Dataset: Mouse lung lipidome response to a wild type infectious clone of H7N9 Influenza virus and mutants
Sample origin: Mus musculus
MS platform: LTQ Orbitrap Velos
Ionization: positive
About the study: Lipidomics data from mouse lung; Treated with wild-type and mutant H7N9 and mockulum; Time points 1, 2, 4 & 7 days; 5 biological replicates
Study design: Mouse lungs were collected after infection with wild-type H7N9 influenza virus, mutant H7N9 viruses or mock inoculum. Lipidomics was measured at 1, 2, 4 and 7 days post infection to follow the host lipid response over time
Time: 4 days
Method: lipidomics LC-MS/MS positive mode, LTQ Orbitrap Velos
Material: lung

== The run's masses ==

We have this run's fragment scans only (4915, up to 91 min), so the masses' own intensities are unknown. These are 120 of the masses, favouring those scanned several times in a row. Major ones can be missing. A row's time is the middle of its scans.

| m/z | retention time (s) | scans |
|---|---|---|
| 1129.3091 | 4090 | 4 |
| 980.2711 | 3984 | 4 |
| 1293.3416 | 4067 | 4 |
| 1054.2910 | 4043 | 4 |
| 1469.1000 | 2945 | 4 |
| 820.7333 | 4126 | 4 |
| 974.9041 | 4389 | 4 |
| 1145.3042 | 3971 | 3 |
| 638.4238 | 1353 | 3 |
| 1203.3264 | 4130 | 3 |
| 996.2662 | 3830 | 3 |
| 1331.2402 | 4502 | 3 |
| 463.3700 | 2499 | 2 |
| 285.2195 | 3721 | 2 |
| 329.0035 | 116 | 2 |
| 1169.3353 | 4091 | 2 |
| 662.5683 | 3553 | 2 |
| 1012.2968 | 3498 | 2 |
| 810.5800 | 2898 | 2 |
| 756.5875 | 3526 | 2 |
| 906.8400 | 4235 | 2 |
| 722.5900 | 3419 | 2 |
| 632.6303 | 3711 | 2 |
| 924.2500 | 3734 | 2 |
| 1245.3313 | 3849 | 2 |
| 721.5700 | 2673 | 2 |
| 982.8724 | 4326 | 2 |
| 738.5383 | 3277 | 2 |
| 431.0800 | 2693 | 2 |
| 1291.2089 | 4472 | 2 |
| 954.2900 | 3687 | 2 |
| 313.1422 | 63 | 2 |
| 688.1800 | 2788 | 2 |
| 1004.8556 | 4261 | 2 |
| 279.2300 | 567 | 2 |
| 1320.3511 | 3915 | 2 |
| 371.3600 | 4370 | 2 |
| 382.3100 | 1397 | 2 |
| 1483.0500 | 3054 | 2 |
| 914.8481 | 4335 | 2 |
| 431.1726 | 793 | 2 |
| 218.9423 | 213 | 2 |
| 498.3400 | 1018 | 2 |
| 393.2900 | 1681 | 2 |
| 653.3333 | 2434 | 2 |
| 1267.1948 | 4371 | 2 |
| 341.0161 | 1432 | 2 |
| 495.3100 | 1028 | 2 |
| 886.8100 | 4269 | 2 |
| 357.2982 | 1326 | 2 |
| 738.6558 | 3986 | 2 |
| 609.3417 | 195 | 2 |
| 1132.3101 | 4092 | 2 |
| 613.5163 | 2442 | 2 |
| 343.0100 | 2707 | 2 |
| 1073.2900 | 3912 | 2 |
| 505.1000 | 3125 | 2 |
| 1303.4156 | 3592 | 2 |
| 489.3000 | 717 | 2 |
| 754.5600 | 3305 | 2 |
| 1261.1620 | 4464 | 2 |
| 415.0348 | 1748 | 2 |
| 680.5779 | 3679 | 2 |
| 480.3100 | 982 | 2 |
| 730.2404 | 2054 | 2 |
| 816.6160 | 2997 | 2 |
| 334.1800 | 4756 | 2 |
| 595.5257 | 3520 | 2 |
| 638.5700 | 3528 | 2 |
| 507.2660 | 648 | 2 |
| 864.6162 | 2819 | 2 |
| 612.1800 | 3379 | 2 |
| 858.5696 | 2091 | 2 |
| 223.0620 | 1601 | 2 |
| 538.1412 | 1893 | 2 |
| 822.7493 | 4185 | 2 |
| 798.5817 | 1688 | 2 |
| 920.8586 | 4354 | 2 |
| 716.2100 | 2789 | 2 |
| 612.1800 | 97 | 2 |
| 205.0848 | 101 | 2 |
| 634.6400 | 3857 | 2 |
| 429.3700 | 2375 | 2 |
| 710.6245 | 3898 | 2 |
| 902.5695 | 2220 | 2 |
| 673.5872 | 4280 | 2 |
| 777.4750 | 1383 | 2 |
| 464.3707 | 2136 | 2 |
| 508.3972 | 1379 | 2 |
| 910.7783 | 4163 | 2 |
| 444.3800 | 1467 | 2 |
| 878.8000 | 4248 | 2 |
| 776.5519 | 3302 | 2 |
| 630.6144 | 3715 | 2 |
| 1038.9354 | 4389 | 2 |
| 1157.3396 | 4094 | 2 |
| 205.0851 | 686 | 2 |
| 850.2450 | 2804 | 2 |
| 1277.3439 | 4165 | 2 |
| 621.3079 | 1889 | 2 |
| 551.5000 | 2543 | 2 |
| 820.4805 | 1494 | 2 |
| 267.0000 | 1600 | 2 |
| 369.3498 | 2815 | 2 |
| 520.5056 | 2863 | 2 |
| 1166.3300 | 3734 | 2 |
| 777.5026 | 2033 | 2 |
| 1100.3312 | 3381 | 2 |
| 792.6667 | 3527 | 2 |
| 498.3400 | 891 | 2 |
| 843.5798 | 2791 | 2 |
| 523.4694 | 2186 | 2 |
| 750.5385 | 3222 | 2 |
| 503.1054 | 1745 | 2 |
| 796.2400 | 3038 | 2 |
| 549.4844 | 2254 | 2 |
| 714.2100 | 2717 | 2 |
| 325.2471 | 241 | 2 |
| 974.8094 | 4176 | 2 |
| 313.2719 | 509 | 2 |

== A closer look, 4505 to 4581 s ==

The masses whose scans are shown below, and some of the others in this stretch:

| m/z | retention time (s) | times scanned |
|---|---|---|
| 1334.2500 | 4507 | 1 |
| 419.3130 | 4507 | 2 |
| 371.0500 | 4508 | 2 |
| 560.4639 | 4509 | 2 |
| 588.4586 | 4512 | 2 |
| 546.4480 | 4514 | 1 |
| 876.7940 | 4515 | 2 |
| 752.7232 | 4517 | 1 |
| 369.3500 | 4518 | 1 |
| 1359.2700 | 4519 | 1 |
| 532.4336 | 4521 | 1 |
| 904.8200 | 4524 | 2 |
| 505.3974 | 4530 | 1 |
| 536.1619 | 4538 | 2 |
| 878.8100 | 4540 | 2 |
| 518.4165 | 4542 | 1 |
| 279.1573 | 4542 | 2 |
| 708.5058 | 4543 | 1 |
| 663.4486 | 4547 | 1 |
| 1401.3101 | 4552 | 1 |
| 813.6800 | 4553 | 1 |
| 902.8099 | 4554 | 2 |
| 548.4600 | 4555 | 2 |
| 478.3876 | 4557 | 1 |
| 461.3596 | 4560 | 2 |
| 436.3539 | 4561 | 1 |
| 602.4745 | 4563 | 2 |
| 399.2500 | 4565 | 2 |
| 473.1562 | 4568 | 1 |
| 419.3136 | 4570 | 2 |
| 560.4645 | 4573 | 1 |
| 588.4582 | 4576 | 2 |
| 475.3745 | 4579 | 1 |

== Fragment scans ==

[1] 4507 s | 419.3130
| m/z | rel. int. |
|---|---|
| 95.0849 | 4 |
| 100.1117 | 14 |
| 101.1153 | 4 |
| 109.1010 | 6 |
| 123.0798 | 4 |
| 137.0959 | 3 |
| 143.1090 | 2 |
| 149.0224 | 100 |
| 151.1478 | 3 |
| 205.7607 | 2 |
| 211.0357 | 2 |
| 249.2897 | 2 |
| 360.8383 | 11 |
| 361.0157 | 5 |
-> C26H43O4+; most likely C26H42O4 as [M+H]+. No structure assigned.
Annotated peaks: 95.0849 C7H11+; 109.1010 C8H13+; 149.0224 C8H5O3+

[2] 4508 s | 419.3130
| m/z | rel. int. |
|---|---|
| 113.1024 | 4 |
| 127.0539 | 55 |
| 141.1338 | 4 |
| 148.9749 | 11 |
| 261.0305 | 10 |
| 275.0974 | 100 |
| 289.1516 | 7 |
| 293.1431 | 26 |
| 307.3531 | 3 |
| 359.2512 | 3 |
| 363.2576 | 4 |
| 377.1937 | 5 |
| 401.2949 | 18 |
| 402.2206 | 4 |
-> The ion is C26H43O4+. This scan alone may not settle the call. Some main peaks are unassigned, so the spectrum may be mixed.

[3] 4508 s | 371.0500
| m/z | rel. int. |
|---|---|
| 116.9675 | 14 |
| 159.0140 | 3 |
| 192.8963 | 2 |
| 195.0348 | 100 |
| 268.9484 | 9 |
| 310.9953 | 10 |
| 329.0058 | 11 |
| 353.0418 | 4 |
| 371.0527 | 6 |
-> Formula candidates: C15H16FN2O4S2+ 0.36.

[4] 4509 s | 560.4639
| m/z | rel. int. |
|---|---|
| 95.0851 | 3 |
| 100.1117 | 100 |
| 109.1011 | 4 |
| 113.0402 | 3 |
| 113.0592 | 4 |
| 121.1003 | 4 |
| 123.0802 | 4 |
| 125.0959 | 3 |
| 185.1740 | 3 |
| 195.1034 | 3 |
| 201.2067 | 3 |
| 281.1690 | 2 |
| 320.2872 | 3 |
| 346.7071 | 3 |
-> The ion is C35H62NO4+.
Annotated peaks: 100.1117 C6H14N+; 121.1003 C9H13+; 123.0802 C8H11O+

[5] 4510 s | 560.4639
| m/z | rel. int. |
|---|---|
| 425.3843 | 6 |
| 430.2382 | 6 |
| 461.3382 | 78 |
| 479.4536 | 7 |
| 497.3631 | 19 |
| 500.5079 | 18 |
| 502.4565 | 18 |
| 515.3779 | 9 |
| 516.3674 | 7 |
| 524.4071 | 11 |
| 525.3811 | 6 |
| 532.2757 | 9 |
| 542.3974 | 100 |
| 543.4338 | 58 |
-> The ion is C35H62NO4+. This scan alone may not settle the call. Some main peaks are unassigned, so the spectrum may be mixed.

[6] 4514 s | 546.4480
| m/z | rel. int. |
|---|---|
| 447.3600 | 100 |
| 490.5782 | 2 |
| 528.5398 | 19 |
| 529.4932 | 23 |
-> Formula candidates: C34H60NO4+ 0.17.

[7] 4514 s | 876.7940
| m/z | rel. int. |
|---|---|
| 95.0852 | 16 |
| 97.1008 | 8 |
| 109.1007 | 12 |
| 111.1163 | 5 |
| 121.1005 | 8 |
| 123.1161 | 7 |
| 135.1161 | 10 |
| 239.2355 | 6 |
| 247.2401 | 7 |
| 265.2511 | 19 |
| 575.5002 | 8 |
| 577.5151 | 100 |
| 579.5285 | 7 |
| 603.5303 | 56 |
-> Level 3: TG 52:2 | C55H102O6 | [M+NH4]+. Only the total of carbons and double bonds is known.
Annotated peaks: 95.0852 C7H11+; 97.1008 C7H13+; 109.1007 C8H13+; 111.1163 C8H15+; 121.1005 C9H13+; 123.1161 C9H15+; 135.1161 C10H15+; 239.2355 C16H31O+; 247.2401 C18H31+; 265.2511 C18H33O+; 575.5002 C37H67O4+; 577.5151 C37H69O4+; 603.5303 C39H71O4+

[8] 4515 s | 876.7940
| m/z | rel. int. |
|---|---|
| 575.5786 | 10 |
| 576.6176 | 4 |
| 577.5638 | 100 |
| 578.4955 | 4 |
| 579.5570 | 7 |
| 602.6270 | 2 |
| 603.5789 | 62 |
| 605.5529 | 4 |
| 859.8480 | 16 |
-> The ion is C55H106NO6+. This scan alone may not settle the call.

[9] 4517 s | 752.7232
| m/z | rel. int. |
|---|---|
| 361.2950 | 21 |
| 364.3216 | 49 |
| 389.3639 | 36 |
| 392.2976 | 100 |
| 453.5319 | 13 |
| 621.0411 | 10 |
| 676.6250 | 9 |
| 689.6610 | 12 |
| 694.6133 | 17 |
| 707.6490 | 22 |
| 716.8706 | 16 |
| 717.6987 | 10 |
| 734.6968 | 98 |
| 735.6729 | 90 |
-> Tentative composition C51H94NO2+. This scan alone may not settle the call.

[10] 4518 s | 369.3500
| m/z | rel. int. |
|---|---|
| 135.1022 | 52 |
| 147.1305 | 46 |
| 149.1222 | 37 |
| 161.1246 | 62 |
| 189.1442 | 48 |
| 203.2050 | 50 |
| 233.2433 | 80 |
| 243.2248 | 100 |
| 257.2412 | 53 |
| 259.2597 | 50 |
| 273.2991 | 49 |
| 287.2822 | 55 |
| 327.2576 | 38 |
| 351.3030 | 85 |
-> Tentative composition C27H45+. This scan alone may not settle the call. Some main peaks are unassigned, so the spectrum may be mixed.

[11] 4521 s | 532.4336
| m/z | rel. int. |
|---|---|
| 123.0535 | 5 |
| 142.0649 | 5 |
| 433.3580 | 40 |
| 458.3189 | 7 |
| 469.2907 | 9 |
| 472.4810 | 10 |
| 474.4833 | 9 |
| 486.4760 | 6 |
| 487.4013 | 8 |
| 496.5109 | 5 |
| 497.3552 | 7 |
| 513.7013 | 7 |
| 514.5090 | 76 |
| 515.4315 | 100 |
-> Tentative composition C33H58NO4+.

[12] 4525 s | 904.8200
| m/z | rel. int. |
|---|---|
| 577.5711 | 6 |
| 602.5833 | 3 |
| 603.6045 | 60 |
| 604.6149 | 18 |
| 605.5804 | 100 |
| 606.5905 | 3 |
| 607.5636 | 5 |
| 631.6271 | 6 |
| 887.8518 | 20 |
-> Tentative composition C57H108NO6+. What was isolated is the M+2 isotope of that ion.

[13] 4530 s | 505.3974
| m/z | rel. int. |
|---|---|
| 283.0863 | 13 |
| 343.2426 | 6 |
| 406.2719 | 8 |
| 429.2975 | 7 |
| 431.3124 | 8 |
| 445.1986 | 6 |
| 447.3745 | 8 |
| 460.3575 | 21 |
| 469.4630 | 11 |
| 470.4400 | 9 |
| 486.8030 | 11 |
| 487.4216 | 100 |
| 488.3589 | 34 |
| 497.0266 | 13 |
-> Tentative composition C30H53N2O4+. This scan alone may not settle the call. Some main peaks are unassigned, so the spectrum may be mixed.

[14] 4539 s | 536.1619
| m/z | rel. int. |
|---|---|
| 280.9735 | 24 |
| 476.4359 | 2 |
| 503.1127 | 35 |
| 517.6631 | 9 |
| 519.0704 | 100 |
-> Likely siloxane background ion. This scan alone may not settle the call.

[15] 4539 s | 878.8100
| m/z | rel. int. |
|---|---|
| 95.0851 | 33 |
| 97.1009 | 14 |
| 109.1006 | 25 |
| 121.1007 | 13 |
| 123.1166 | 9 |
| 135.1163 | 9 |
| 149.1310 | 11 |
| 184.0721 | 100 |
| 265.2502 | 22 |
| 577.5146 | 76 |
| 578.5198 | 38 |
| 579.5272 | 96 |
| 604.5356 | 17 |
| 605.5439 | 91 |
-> Level 4: C55H108NO6+.
Annotated peaks: 95.0851 C7H11+; 97.1009 C7H13+; 109.1006 C8H13+; 121.1007 C9H13+; 123.1166 C9H15+; 135.1163 C10H15+; 149.1310 C11H17+; 265.2502 C18H33O+; 577.5146 C37H69O4+

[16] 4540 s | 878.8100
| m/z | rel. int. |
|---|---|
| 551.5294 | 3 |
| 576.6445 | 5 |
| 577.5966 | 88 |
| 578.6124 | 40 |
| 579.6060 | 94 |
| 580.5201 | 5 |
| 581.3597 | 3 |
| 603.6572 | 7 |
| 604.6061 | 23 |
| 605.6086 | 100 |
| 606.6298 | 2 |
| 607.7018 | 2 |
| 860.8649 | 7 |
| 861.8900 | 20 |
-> The ion is C55H108NO6+. This scan alone may not settle the call.
Annotated peaks: 576.6445 C40H82N+; 579.6060 C39H79O2+

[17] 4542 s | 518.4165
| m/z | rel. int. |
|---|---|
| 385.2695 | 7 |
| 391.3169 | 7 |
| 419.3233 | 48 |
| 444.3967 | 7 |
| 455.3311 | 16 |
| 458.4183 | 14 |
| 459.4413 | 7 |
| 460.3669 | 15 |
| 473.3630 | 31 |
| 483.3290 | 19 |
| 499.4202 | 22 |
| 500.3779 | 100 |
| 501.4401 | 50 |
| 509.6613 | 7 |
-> Tentative composition C32H56NO4+. Some main peaks are unassigned, so the spectrum may be mixed.

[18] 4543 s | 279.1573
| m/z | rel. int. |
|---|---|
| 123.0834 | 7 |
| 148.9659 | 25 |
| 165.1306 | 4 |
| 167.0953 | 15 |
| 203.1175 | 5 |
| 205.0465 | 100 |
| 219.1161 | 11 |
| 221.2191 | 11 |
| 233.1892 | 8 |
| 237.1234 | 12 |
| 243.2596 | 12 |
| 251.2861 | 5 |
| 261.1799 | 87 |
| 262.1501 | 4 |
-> The ion is C16H23O4+. This scan alone may not settle the call. Some main peaks are unassigned, so the spectrum may be mixed.

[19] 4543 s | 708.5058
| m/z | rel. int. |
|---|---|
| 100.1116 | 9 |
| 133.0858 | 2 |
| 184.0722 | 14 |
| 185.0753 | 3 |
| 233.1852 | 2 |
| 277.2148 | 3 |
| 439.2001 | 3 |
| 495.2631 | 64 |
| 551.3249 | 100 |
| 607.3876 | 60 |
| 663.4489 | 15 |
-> Mass differences fit C2H7N to 663.4489. Low-mass fragments fit 100.1116 C6H14N+.

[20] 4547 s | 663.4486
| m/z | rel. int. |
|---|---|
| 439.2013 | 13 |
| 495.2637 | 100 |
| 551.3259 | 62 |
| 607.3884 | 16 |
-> Likely Tris(2,4-di-tert-butylphenyl)phosphate, CC(C)(C)c1ccc(OP(=O)(Oc2ccc(C(C)(C)C)cc2C(C)(C)C)Oc2ccc(C(C)(C)C)cc2C(C)(C)C)c(C(C)(C)C)c1 (C42H63O4P, [M+H]+).
Annotated peaks: 439.2013 C26H32O4P+; 495.2637 C30H40O4P+; 551.3259 C34H48O4P+; 607.3884 C38H56O4P+ (loss of C4H8)
Structure candidates for C42H63O4P [M+H]+, most likely first: Tris(2,4-di-tert-butylphenyl)phosphate, CC(C)(C)c1ccc(OP(=O)(Oc2ccc(C(C)(C)C)cc2C(C)(C)C)Oc2ccc(C(C)(C)C)cc2C(C)(C)C)c(C(C)(C)C)c1 (80%); tris(3,5-ditert-butylphenyl) phosphate, CC(C)(C)c1cc(OP(=O)(Oc2cc(C(C)(C)C)cc(C(C)(C)C)c2)Oc2cc(C(C)(C)C)cc(C(C)(C)C)c2)cc(C(C)(C)C)c1 (4%); none of these (16%)

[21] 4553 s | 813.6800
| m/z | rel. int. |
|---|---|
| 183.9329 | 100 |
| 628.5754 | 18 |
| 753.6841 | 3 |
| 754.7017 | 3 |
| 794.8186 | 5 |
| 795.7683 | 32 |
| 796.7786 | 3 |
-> Tentative composition C47H94N2O6P+. This scan alone may not settle the call. Some main peaks are unassigned, so the spectrum may be mixed.

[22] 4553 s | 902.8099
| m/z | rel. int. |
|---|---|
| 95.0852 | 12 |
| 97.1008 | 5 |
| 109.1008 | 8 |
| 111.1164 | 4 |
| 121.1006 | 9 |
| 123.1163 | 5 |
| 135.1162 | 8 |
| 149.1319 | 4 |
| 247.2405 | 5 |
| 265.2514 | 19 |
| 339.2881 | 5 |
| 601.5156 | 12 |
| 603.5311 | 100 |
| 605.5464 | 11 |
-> [M+NH4]+ of TG 54:3, C57H104O6 (rule-based lipid annotation). Only the total of carbons and double bonds is known.
Annotated peaks: 95.0852 C7H11+; 97.1008 C7H13+; 109.1008 C8H13+; 111.1164 C8H15+; 121.1006 C9H13+; 123.1163 C9H15+; 135.1162 C10H15+; 149.1319 C11H17+; 247.2405 C18H31+; 265.2514 C18H33O+; 339.2881 C21H39O3+; 601.5156 C39H69O4+; 603.5311 C39H71O4+; 605.5464 C39H73O4+

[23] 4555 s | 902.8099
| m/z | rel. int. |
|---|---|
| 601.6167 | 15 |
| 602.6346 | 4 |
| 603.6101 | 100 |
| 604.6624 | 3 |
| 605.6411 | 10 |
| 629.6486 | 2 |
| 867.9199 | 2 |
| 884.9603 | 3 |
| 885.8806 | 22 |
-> Tentative composition C57H108NO6+.

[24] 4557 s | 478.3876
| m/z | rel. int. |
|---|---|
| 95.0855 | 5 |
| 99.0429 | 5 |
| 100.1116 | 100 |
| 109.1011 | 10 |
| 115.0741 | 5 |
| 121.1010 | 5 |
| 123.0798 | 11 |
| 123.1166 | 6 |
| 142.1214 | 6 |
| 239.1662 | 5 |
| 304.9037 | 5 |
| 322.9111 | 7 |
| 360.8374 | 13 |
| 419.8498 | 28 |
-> Formula candidates: C29H52NO4+ 0.51. Under C29H52NO4+: assigned product ions: 142.1214 C8H16NO+, 123.1166 C9H15+, 123.0798 C8H11O+, 121.1010 C9H13+, 115.0741 C6H11O2+, 109.1011 C8H13+, 100.1116 C6H14N+, 99.0429 C5H7O2+, 95.0855 C7H11+.

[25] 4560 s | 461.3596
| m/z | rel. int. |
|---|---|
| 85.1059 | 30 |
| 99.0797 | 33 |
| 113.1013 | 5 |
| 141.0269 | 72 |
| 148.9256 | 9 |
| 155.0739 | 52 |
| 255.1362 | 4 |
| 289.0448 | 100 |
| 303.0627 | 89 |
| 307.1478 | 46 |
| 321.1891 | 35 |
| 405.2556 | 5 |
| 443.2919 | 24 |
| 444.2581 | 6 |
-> Tentative composition C29H49O4+. Some main peaks are unassigned, so the spectrum may be mixed.

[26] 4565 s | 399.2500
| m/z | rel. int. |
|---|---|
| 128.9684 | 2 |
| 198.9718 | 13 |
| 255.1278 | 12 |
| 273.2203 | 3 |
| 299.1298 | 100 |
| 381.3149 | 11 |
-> The ion is C18H40O7P+. This scan alone may not settle the call. Some main peaks are unassigned, so the spectrum may be mixed.

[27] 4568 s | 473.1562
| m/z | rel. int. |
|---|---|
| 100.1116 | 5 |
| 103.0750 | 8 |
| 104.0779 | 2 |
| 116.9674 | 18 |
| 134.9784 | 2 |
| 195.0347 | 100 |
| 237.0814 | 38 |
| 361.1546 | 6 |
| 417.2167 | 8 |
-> Low-mass fragments fit 103.0750 C5H11O2+, 100.1116 C6H14N+.

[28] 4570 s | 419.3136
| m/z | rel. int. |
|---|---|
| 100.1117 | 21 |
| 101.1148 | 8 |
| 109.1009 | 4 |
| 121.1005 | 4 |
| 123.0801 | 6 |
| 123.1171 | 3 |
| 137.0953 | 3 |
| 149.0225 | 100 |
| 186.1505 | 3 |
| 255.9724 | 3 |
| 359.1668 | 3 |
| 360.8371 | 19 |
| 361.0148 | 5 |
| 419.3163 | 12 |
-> C26H43O4+; most likely C26H42O4 as [M+H]+. No structure assigned. Likely class: Benzene and substituted derivatives.
Annotated peaks: 109.1009 C8H13+; 121.1005 C9H13+; 123.0801 C8H11O+; 149.0225 C8H5O3+; 419.3163 C26H43O4+ precursor

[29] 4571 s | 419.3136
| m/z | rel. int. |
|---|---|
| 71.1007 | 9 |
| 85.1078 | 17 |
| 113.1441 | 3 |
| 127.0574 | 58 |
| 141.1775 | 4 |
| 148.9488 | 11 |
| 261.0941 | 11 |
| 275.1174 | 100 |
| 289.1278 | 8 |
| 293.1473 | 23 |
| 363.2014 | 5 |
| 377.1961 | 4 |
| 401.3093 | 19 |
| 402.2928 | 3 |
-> The ion is C26H43O4+. This scan alone may not settle the call. Some main peaks are unassigned, so the spectrum may be mixed.

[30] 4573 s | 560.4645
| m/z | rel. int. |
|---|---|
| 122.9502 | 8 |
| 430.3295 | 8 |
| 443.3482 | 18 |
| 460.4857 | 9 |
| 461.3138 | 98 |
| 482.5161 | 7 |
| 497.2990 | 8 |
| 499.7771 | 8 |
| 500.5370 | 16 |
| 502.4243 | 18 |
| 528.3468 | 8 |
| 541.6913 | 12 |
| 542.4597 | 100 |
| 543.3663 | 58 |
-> Tentative composition C35H62NO4+. This scan alone may not settle the call.

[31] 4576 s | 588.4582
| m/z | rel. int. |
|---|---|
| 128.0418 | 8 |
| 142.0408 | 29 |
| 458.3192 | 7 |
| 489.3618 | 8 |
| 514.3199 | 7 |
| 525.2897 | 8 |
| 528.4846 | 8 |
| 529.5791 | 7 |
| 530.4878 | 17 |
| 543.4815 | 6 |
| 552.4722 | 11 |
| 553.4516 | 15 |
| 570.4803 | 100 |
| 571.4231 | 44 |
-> Tentative composition C36H62NO5+. This scan alone may not settle the call.

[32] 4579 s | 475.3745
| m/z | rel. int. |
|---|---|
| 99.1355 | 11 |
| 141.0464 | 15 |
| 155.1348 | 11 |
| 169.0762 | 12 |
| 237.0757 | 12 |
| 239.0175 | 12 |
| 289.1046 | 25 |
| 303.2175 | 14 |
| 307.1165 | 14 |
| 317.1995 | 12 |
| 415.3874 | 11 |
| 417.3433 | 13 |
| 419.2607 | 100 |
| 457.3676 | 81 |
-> Tentative composition C30H51O4+. Some main peaks are unassigned, so the spectrum may be mixed.

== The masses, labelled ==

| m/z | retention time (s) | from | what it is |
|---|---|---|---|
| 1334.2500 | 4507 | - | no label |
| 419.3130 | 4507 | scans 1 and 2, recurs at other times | probably C26H42O4 [M+H]+ (perhaps background, or a peak's tail) |
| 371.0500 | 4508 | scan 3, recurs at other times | no label (perhaps background, or a peak's tail) |
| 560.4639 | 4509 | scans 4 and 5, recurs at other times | C35H62NO4+ (perhaps background, or a peak's tail) |
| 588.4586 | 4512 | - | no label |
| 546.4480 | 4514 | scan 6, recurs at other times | no label (perhaps background, or a peak's tail) |
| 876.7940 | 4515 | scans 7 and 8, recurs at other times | TG 52:2, C55H102O6 [M+NH4]+ (perhaps background, or a peak's tail) |
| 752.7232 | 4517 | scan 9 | tentatively C51H94NO2+ |
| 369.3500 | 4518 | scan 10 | tentatively C27H45+ (the spectrum may be mixed) |
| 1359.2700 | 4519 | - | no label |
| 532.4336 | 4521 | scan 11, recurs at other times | tentatively C33H58NO4+ (perhaps background, or a peak's tail) |
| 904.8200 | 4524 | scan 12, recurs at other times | perhaps an isotope peak of C57H108NO6+ (perhaps background, or a peak's tail) |
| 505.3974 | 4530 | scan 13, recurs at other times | tentatively C30H53N2O4+ (the spectrum may be mixed) (perhaps background, or a peak's tail) |
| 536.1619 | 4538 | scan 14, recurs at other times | probably a siloxane background ion (perhaps background, or a peak's tail) |
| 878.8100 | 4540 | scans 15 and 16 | C55H108NO6+ |
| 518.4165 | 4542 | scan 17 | tentatively C32H56NO4+ (the spectrum may be mixed) |
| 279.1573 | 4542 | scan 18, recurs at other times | probably C16H23O4+ (the spectrum may be mixed) (perhaps background, or a peak's tail) |
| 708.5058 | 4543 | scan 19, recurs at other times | no label (perhaps background, or a peak's tail) |
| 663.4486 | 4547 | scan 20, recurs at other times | likely Tris(2,4-di-tert-butylphenyl)phosphate, C42H63O4P [M+H]+, usually a lab contaminant (perhaps background, or a peak's tail) |
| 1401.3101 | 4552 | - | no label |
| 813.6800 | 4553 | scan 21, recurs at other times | tentatively C47H94N2O6P+ (the spectrum may be mixed) (perhaps background, or a peak's tail) |
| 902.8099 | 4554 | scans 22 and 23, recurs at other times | TG 54:3, C57H104O6 [M+NH4]+ (perhaps background, or a peak's tail) |
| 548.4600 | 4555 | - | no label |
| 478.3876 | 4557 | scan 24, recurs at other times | no label (perhaps background, or a peak's tail) |
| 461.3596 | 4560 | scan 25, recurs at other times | tentatively C29H49O4+ (the spectrum may be mixed) (perhaps background, or a peak's tail) |
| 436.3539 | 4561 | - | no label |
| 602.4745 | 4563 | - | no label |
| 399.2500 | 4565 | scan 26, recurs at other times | probably C18H40O7P+ (the spectrum may be mixed) (perhaps background, or a peak's tail) |
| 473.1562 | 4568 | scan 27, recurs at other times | no label (perhaps background, or a peak's tail) |
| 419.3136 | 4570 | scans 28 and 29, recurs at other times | probably C26H42O4 [M+H]+ (perhaps background, or a peak's tail) |
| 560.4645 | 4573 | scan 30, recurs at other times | tentatively C35H62NO4+ (perhaps background, or a peak's tail) |
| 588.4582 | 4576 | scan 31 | tentatively C36H62NO5+ |
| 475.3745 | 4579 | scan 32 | tentatively C30H51O4+ (the spectrum may be mixed) |